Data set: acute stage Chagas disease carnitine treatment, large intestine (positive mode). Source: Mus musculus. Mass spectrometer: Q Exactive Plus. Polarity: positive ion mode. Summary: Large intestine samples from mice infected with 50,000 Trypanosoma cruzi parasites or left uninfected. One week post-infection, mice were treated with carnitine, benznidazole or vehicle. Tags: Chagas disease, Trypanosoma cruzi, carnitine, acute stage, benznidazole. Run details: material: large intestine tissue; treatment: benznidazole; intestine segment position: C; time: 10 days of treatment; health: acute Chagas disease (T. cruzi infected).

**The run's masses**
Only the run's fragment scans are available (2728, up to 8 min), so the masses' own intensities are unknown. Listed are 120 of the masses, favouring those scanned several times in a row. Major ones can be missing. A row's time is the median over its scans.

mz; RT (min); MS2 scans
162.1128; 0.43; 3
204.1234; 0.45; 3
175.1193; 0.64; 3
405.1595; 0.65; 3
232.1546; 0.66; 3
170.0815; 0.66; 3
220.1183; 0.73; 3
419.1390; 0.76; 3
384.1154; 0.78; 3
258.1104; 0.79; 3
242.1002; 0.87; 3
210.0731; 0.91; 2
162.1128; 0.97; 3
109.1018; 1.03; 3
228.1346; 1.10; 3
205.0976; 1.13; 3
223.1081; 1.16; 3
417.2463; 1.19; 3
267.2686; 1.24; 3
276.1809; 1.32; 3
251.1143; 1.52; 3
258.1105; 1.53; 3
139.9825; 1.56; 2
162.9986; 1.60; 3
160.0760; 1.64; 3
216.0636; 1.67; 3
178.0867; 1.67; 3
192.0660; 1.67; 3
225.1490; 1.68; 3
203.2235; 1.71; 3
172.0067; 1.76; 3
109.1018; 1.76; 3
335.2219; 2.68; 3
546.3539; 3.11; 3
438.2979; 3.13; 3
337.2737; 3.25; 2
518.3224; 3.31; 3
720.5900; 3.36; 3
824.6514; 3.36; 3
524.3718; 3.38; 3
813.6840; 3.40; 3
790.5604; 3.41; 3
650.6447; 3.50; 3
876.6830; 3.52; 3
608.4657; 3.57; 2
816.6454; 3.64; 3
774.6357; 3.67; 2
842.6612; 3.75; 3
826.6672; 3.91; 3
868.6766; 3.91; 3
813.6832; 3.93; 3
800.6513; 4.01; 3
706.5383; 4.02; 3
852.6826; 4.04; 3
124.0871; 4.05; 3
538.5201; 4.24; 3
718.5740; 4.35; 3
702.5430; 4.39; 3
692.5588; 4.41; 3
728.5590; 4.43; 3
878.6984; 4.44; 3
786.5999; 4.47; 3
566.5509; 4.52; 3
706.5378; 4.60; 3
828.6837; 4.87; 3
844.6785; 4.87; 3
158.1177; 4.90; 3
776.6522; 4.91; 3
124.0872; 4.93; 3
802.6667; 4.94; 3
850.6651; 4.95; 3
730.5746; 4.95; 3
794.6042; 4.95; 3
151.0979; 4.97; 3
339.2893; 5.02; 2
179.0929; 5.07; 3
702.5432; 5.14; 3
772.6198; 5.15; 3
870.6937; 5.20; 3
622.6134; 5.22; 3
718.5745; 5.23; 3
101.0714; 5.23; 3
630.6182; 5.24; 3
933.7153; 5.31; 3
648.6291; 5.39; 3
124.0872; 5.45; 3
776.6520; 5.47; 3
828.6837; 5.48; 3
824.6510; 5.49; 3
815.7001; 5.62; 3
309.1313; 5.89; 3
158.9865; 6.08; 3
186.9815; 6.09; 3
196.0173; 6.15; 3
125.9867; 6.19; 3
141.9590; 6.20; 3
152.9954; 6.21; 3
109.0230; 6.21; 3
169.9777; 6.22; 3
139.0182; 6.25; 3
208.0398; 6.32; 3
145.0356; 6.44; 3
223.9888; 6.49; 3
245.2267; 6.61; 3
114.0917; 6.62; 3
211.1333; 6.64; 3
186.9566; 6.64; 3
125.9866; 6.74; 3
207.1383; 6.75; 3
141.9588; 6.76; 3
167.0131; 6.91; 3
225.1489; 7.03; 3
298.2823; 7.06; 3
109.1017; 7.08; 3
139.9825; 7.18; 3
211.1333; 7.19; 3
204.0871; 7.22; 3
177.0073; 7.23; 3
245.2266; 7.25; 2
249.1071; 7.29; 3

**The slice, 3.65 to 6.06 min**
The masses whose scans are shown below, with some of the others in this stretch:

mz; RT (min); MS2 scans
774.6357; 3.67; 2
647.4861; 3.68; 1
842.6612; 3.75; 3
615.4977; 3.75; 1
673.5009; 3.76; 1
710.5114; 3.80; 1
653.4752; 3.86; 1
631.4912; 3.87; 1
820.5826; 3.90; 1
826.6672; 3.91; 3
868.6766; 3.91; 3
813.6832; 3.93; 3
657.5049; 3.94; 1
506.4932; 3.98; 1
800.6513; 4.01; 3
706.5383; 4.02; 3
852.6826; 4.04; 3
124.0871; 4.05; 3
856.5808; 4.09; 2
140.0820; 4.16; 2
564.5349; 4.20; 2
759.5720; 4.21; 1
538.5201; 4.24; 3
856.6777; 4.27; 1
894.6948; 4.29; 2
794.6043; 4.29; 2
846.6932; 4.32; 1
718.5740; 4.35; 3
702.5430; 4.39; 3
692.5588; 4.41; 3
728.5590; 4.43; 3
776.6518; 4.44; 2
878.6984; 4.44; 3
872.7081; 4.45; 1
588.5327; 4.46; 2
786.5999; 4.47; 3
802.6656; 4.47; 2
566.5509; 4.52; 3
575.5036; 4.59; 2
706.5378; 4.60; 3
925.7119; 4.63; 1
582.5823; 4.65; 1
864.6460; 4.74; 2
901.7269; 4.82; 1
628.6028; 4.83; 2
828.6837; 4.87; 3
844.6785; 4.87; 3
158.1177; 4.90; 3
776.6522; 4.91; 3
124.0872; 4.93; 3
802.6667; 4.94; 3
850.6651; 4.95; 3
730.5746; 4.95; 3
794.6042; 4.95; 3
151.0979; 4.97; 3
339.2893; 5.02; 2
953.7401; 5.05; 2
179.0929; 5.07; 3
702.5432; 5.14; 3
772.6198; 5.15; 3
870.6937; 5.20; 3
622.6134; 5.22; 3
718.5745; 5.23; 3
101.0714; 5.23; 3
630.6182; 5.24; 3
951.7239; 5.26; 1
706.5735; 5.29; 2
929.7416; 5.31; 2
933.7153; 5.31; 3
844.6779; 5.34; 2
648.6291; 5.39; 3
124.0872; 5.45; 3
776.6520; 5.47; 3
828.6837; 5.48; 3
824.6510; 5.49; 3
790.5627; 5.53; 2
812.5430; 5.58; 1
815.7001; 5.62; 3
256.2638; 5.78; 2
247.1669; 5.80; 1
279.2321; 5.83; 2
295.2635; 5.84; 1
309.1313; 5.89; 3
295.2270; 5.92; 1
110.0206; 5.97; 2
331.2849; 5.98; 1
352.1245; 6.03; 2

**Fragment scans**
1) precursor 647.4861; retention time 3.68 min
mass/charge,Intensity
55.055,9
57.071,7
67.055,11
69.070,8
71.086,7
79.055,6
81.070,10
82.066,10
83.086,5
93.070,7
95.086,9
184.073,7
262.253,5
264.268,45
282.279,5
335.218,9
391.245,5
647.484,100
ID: Ion formula probably C37H68NaO7+. This ion alone may not settle the call. Confidence 0.76.
Assigned peaks:
  55.055 = C4H7+
  57.071 = C4H9+
  67.055 = C5H7+
  69.070 = C5H9+
  71.086 = C5H11+
  79.055 = C6H7+
  81.070 = C6H9+
  83.086 = C6H11+
  93.070 = C7H9+
  95.086 = C7H11+
  391.245 = C21H36NaO5+
  647.484 = C37H68NaO7+ (precursor)

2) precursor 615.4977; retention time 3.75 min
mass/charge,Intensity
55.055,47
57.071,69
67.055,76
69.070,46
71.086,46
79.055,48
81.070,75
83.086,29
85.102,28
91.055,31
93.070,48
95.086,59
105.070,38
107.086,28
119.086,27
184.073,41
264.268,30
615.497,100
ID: Small ions: 119.086 C9H11+, 107.086 C8H11+, 105.070 C8H9+, 95.086 C7H11+, 93.070 C7H9+, 91.055 C7H7+, 85.102 C6H13+, 83.086 C6H11+, 81.070 C6H9+, 79.055 C6H7+, 71.086 C5H11+, 69.070 C5H9+, 67.055 C5H7+, 57.071 C4H9+, 55.055 C4H7+. Possible markers: 91.055 (benzyl or tropylium). Candidate ion formulas, none certain: C34H67N2O7+, score 0.12.

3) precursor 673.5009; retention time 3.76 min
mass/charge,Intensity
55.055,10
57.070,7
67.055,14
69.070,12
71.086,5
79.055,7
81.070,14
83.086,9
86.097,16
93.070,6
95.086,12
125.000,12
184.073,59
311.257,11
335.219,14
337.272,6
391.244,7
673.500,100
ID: Ion formula probably C37H71NO7P+. The selected precursor is its M+1 isotope peak. Confidence 0.53.

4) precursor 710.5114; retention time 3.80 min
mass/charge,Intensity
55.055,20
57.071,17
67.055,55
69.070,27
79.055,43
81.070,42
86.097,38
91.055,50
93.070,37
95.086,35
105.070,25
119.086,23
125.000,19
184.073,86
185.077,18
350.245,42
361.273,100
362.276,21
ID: Ion formula C40H73NO7P+; adduct and structure open. Confidence 0.96. Likely class: Glycerophospholipids.
Assigned peaks:
  55.055 = C4H7+
  57.071 = C4H9+
  67.055 = C5H7+
  69.070 = C5H9+
  79.055 = C6H7+
  81.070 = C6H9+
  86.097 = C5H12N+
  91.055 = C7H7+
  93.070 = C7H9+
  95.086 = C7H11+
  105.070 = C8H9+
  119.086 = C9H11+
  125.000 = C2H6O4P+
  184.073 = C5H15NO4P+
  350.245 = C17H37NO4P+
  361.273 = C23H37O3+

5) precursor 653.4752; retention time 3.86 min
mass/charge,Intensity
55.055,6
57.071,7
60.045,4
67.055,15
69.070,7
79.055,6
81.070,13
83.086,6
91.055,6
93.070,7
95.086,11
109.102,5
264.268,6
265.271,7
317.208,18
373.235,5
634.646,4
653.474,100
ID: Ion formula probably C39H66NaO6+.
Assigned peaks:
  55.055 = C4H7+
  57.071 = C4H9+
  67.055 = C5H7+
  69.070 = C5H9+
  79.055 = C6H7+
  81.070 = C6H9+
  83.086 = C6H11+
  91.055 = C7H7+
  93.070 = C7H9+
  95.086 = C7H11+
  109.102 = C8H13+
  317.208 = C18H30NaO3+
  373.235 = C21H34NaO4+
  653.474 = C39H66NaO6+ (precursor)

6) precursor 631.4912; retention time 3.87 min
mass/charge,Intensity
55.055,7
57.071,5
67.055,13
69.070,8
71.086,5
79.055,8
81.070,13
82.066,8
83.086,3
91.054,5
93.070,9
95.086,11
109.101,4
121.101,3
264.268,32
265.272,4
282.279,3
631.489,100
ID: Small ions: 121.101 C9H13+, 109.101 C8H13+, 95.086 C7H11+, 93.070 C7H9+, 91.054 C7H7+, 83.086 C6H11+, 82.066 C5H8N+, 81.070 C6H9+, 79.055 C6H7+, 71.086 C5H11+, 69.070 C5H9+, 67.055 C5H7+, 57.071 C4H9+, 55.055 C4H7+. Possible markers: 91.054 (benzyl or tropylium). Candidate ion formulas, none certain: C34H67N2O8+, score 0.46.

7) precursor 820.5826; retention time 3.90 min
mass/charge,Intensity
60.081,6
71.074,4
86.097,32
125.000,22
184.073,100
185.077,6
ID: Ion formula C47H83NO8P+; adduct and structure open. Confidence 0.99. Likely class: Glycerophospholipids.
Assigned peaks:
  60.081 = C3H10N+
  86.097 = C5H12N+
  125.000 = C2H6O4P+
  184.073 = C5H15NO4P+

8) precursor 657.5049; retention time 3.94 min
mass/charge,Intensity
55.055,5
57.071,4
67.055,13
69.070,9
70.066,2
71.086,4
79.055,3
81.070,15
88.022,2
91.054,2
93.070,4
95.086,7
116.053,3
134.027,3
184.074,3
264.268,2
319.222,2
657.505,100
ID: Small ions: 95.086 C7H11+, 93.070 C7H9+, 91.054 C7H7+, 81.070 C6H9+, 79.055 C6H7+, 71.086 C5H11+, 70.066 C4H8N+, 69.070 C5H9+, 67.055 C5H7+, 57.071 C4H9+, 55.055 C4H7+. Possible markers: 91.054 (benzyl or tropylium). Candidate ion formulas, none certain: C36H69N2O8+, score 0.47.

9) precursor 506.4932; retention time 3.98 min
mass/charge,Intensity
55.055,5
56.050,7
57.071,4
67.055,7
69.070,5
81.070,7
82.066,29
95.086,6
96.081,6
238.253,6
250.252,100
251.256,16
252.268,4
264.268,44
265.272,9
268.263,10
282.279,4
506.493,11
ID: Ion formula C33H64NO2+; adduct and structure open. Confidence 1.00. Likely class: Sphingolipids.
Assigned peaks:
  55.055 = C4H7+
  56.050 = C3H6N+
  57.071 = C4H9+
  67.055 = C5H7+
  69.070 = C5H9+
  81.070 = C6H9+
  82.066 = C5H8N+
  95.086 = C7H11+
  96.081 = C6H10N+
  238.253 = C16H32N+
  250.252 = C17H32N+
  264.268 = C18H34N+
  268.263 = C17H34NO+
  282.279 = C18H36NO+
  506.493 = C33H64NO2+ (precursor)

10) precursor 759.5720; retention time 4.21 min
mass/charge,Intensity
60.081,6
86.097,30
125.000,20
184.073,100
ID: Small ions: 86.097 C5H12N+, 60.081 C3H10N+.

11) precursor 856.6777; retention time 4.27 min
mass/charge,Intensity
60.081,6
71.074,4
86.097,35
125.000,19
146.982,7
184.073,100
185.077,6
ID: Likely formula C49H94NO8P ([M+H]+, ion C49H95NO8P+). Confidence 0.95. Likely class: Glycerophospholipids.
Assigned peaks:
  60.081 = C3H10N+
  86.097 = C5H12N+
  125.000 = C2H6O4P+
  184.073 = C5H15NO4P+

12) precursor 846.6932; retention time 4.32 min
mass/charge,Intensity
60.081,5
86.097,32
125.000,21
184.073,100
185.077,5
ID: Likely formula C48H96NO8P ([M+H]+, ion C48H97NO8P+). Confidence 0.99. Likely class: Glycerophospholipids.
Assigned peaks:
  60.081 = C3H10N+
  86.097 = C5H12N+
  125.000 = C2H6O4P+
  184.073 = C5H15NO4P+

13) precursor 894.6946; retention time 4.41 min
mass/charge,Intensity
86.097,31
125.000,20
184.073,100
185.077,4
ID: Ion formula C50H98NNaO8P+; adduct and structure open. Confidence 0.95. Likely class: Glycerophospholipids. This ion alone may not settle the call.
Assigned peaks:
  86.097 = C5H12N+

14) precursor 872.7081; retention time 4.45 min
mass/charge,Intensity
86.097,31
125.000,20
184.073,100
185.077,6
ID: Level 3: PC 42:1 | C50H98NO8P | [M+H]+.
Assigned peaks:
  86.097 = C5H12N+
  125.000 = C2H6O4P+
  184.073 = C5H15NO4P+

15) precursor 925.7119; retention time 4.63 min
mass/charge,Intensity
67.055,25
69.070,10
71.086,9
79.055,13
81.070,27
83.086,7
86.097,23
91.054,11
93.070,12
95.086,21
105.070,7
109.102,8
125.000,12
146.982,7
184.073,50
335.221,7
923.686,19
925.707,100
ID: Small ions: 109.102 C8H13+, 105.070 C8H9+, 95.086 C7H11+, 93.070 C7H9+, 91.054 C7H7+, 86.097 C5H12N+, 83.086 C6H11+, 81.070 C6H9+, 79.055 C6H7+, 71.086 C5H11+, 69.070 C5H9+, 67.055 C5H7+. Possible markers: 91.054 (benzyl or tropylium).

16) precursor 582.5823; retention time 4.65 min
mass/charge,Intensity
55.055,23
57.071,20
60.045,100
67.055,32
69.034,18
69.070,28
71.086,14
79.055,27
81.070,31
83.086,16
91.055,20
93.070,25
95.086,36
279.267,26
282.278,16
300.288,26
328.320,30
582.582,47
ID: Likely the lipid Cer 37:0;O2 (C37H75NO3, [M+H]+). Confidence 0.75.
Assigned peaks:
  55.055 = C4H7+
  57.071 = C4H9+
  60.045 = C2H6NO+
  67.055 = C5H7+
  69.034 = C4H5O+
  69.070 = C5H9+
  71.086 = C5H11+
  79.055 = C6H7+
  81.070 = C6H9+
  83.086 = C6H11+
  91.055 = C7H7+
  93.070 = C7H9+
  95.086 = C7H11+
  282.278 = C18H36NO+
  582.582 = C37H76NO3+ (precursor)

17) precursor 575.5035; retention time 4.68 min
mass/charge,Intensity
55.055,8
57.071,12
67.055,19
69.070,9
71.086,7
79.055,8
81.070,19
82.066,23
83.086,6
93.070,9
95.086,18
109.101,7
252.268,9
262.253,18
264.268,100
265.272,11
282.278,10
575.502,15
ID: Ion formula probably C35H68NaO4+. This ion alone may not settle the call. Much of the strong signal is not assigned to this ion.

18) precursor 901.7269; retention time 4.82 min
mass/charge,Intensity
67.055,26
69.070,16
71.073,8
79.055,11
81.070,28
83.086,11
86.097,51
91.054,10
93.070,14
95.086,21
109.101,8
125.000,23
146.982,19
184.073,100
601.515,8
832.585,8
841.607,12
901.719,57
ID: Small ions: 109.101 C8H13+, 95.086 C7H11+, 93.070 C7H9+, 91.054 C7H7+, 86.097 C5H12N+, 83.086 C6H11+, 81.070 C6H9+, 79.055 C6H7+, 69.070 C5H9+, 67.055 C5H7+.

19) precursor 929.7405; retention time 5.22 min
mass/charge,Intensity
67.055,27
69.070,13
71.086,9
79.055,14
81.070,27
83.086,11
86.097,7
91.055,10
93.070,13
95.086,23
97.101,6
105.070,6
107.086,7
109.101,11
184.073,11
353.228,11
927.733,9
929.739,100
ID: Small ions: 109.101 C8H13+, 107.086 C8H11+, 105.070 C8H9+, 97.101 C7H13+, 95.086 C7H11+, 93.070 C7H9+, 91.055 C7H7+, 86.097 C5H12N+, 83.086 C6H11+, 81.070 C6H9+, 79.055 C6H7+, 71.086 C5H11+, 69.070 C5H9+, 67.055 C5H7+. Possible markers: 91.055 (benzyl or tropylium).

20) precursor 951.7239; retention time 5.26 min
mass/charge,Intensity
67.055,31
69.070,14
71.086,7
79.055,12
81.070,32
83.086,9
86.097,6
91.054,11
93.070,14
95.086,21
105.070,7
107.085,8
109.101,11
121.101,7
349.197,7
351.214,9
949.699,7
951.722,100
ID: Small ions: 121.101 C9H13+, 109.101 C8H13+, 107.085 C8H11+, 105.070 C8H9+, 95.086 C7H11+, 93.070 C7H9+, 91.054 C7H7+, 86.097 C5H12N+, 83.086 C6H11+, 81.070 C6H9+, 79.055 C6H7+, 71.086 C5H11+, 69.070 C5H9+, 67.055 C5H7+. Possible markers: 91.054 (benzyl or tropylium).

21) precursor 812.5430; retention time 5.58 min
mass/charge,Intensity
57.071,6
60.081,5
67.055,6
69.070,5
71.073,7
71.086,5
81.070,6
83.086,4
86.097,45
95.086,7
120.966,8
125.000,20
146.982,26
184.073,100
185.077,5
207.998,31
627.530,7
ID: Ion formula C44H79NO10P+; adduct and structure open. Confidence 0.97. Likely class: Glycerophospholipids.
Assigned peaks:
  57.071 = C4H9+
  60.081 = C3H10N+
  67.055 = C5H7+
  69.070 = C5H9+
  71.086 = C5H11+
  81.070 = C6H9+
  83.086 = C6H11+
  86.097 = C5H12N+
  95.086 = C7H11+
  125.000 = C2H6O4P+
  184.073 = C5H15NO4P+

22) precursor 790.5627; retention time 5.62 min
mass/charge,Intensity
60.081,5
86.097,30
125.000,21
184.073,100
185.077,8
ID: Tentatively the lipid PC 34:2;O2 (C42H80NO10P, [M+H]+). Confidence 0.63.
Assigned peaks:
  60.081 = C3H10N+
  86.097 = C5H12N+
  125.000 = C2H6O4P+
  184.073 = C5H15NO4P+

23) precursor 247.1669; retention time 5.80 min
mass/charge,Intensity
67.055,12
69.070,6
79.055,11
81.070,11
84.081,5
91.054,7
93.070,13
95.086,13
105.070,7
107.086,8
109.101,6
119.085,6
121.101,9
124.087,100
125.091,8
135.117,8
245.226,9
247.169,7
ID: Ion formula C12H19N6+; adduct and structure open. Confidence 0.90.
Assigned peaks:
  67.055 = C5H7+
  69.070 = C5H9+
  79.055 = C6H7+
  81.070 = C6H9+
  84.081 = C5H10N+
  91.054 = C7H7+
  93.070 = C7H9+
  95.086 = C7H11+
  105.070 = C8H9+
  107.086 = C8H11+
  109.101 = C8H13+
  124.087 = C6H10N3+
  247.169 = C12H19N6+ (precursor)

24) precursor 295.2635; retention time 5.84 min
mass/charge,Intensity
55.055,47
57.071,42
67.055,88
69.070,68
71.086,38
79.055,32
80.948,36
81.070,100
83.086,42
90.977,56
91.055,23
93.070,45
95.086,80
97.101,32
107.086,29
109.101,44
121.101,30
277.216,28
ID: Formula only (level 4): ion C19H35O2+; adduct uncertain.
Assigned peaks:
  55.055 = C4H7+
  57.071 = C4H9+
  67.055 = C5H7+
  69.070 = C5H9+
  71.086 = C5H11+
  79.055 = C6H7+
  81.070 = C6H9+
  83.086 = C6H11+
  91.055 = C7H7+
  93.070 = C7H9+
  95.086 = C7H11+
  97.101 = C7H13+
  107.086 = C8H11+
  109.101 = C8H13+
  121.101 = C9H13+

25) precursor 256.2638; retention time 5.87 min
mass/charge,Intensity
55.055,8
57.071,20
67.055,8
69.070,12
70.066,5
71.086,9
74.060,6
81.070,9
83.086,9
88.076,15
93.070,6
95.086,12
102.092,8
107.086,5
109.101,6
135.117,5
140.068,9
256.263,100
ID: Ion formula C16H34NO+; adduct and structure open. Confidence 1.00.
Ranked candidates:
  Palmitamide, CCCCCCCCCCCCCCCC(N)=O as [M+H]+ 16%
  2-methylidenepentadecanal, C=C(C=O)CCCCCCCCCCCCC as [M+NH4]+ 4%
  something else 80%
Assigned peaks:
  55.055 = C4H7+
  57.071 = C4H9+
  67.055 = C5H7+
  69.070 = C5H9+
  70.066 = C4H8N+
  71.086 = C5H11+
  74.060 = C3H8NO+
  81.070 = C6H9+
  83.086 = C6H11+
  88.076 = C4H10NO+
  93.070 = C7H9+
  95.086 = C7H11+
  102.092 = C5H12NO+
  107.086 = C8H11+
  109.101 = C8H13+
  135.117 = C10H15+
  256.263 = C16H34NO+ (precursor)

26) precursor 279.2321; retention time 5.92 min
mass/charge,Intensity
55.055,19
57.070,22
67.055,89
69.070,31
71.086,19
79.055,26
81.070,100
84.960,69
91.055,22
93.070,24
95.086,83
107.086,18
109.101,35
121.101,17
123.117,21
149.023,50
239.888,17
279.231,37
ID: Ion formula C18H31O2+; adduct and structure open. Confidence 1.00. Likely class: Fatty Acyls.
Assigned peaks:
  55.055 = C4H7+
  57.070 = C4H9+
  67.055 = C5H7+
  69.070 = C5H9+
  71.086 = C5H11+
  79.055 = C6H7+
  81.070 = C6H9+
  91.055 = C7H7+
  93.070 = C7H9+
  95.086 = C7H11+
  107.086 = C8H11+
  109.101 = C8H13+
  121.101 = C9H13+
  123.117 = C9H15+
  279.231 = C18H31O2+ (precursor)

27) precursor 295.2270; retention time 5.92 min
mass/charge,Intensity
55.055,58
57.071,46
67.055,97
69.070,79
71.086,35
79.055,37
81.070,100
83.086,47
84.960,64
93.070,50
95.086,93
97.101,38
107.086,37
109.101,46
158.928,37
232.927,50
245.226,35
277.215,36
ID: Small ions: 109.101 C8H13+, 107.086 C8H11+, 97.101 C7H13+, 95.086 C7H11+, 93.070 C7H9+, 83.086 C6H11+, 81.070 C6H9+, 79.055 C6H7+, 71.086 C5H11+, 69.070 C5H9+, 67.055 C5H7+, 57.071 C4H9+, 55.055 C4H7+.

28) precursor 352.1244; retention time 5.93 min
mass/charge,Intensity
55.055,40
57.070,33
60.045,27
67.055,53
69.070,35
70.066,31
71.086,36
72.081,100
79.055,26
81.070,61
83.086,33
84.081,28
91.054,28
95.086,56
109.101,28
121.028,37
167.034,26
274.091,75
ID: Ion formula probably C13H22NO10+. Confidence 0.61.
Assigned peaks:
  55.055 = C4H7+
  57.070 = C4H9+
  60.045 = C2H6NO+
  67.055 = C5H7+
  69.070 = C5H9+
  70.066 = C4H8N+
  71.086 = C5H11+
  72.081 = C4H10N+
  79.055 = C6H7+
  81.070 = C6H9+
  83.086 = C6H11+
  84.081 = C5H10N+
  91.054 = C7H7+
  95.086 = C7H11+
  109.101 = C8H13+
  121.028 = C7H5O2+
  167.034 = C8H7O4+
  274.091 = C11H16NO7+ loss of C2H6O3

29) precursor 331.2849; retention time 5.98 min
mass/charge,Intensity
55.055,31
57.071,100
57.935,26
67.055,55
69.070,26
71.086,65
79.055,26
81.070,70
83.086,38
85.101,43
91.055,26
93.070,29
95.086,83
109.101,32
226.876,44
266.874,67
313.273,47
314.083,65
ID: Level 4: C19H38O4 | [M+H]+.
Assigned peaks:
  55.055 = C4H7+
  57.071 = C4H9+
  67.055 = C5H7+
  69.070 = C5H9+
  71.086 = C5H11+
  79.055 = C6H7+
  81.070 = C6H9+
  83.086 = C6H11+
  85.101 = C6H13+
  91.055 = C7H7+
  93.070 = C7H9+
  95.086 = C7H11+
  109.101 = C8H13+
  313.273 = C19H37O3+ loss of H2O

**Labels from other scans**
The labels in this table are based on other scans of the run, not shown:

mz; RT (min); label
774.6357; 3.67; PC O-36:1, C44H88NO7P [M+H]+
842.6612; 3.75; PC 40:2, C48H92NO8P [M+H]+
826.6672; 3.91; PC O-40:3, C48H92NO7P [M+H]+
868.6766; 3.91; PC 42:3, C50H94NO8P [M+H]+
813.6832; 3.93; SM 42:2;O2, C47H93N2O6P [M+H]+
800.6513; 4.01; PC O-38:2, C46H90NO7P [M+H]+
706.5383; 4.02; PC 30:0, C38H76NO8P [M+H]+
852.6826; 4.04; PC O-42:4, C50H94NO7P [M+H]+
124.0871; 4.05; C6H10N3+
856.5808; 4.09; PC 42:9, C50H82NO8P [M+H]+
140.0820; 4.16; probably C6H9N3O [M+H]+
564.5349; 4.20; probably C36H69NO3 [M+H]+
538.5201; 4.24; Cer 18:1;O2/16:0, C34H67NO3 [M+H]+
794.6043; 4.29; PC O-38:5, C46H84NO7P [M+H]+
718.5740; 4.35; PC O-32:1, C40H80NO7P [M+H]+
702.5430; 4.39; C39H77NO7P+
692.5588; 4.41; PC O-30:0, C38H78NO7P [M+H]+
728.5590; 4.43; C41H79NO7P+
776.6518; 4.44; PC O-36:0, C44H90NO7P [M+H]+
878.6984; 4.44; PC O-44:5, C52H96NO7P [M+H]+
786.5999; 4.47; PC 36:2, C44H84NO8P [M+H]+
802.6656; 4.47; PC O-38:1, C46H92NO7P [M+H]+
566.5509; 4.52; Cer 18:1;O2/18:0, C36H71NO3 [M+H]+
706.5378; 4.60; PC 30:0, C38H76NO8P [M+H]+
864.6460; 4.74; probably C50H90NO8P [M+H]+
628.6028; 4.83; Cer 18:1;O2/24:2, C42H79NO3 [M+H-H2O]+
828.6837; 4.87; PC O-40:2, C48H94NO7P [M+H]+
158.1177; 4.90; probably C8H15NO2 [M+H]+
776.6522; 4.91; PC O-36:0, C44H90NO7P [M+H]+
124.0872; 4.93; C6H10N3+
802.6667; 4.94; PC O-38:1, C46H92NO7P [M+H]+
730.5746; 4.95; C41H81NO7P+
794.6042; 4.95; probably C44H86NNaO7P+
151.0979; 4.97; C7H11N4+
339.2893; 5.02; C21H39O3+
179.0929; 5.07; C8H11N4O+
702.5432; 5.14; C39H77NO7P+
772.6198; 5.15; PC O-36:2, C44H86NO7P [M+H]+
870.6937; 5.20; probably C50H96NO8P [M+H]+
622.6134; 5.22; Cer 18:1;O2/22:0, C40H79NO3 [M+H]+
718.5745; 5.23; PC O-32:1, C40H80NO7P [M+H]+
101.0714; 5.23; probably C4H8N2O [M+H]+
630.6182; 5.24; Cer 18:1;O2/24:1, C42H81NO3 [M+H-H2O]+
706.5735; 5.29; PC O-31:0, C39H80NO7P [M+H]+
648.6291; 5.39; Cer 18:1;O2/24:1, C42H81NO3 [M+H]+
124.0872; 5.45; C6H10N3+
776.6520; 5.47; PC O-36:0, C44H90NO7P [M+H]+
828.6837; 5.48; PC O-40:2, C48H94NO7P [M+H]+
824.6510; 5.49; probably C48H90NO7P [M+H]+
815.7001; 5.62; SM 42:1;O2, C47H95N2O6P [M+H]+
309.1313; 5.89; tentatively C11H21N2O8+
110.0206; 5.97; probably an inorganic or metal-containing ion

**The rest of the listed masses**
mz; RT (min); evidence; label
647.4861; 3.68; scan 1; tentatively C37H68NaO7+
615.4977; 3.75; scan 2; no label
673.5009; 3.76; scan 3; perhaps an isotope peak of C37H71NO7P+
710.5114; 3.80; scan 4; C40H73NO7P+
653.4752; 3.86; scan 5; tentatively C39H66NaO6+
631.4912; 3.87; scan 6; no label
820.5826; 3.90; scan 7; C47H83NO8P+
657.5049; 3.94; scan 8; no label
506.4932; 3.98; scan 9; C33H64NO2+
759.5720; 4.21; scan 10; no label
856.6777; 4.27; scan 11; probably C49H94NO8P [M+H]+
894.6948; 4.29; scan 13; probably C50H98NNaO8P+
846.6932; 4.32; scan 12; probably C48H96NO8P [M+H]+
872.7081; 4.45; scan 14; PC 42:1, C50H98NO8P [M+H]+
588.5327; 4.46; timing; probably [M+Na]+ of the molecule that gives 566.5509 (Cer 18:1;O2/18:0)
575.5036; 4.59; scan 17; tentatively C35H68NaO4+ (the spectrum may be mixed)
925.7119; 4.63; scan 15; no label
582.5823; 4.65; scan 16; likely Cer 37:0;O2, C37H75NO3 [M+H]+
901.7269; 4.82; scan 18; no label
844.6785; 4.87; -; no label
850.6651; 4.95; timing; probably [M+Na]+ of the molecule that gives 828.6837 (PC O-40:2)
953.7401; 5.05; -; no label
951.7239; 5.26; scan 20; no label
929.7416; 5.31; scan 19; no label
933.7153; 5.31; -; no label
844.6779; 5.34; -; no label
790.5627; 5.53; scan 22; tentatively PC 34:2;O2, C42H80NO10P [M+H]+
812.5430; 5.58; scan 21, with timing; C44H79NO10P+, though it may just be [M+Na]+ of the molecule that gives 790.5627 (tentatively PC 34:2;O2)
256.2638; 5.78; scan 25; C16H34NO+
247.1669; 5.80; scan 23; C12H19N6+
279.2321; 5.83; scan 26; C18H31O2+
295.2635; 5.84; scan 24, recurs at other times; C19H35O2+ (perhaps background, or a peak's tail)
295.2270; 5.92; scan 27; no label
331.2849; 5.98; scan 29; probably C19H38O4 [M+H]+
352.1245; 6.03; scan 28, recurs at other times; tentatively C13H22NO10+ (perhaps background, or a peak's tail)

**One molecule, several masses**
- At 4.52 min, 2 masses probably come from one molecule, Cer 18:1;O2/18:0 (C36H71NO3): 566.5509 [M+H]+ and 588.5327 [M+Na]+.
- At 4.87 min, 2 masses probably come from one molecule, PC O-40:2 (C48H94NO7P): 828.6837 [M+H]+ and 850.6651 [M+Na]+.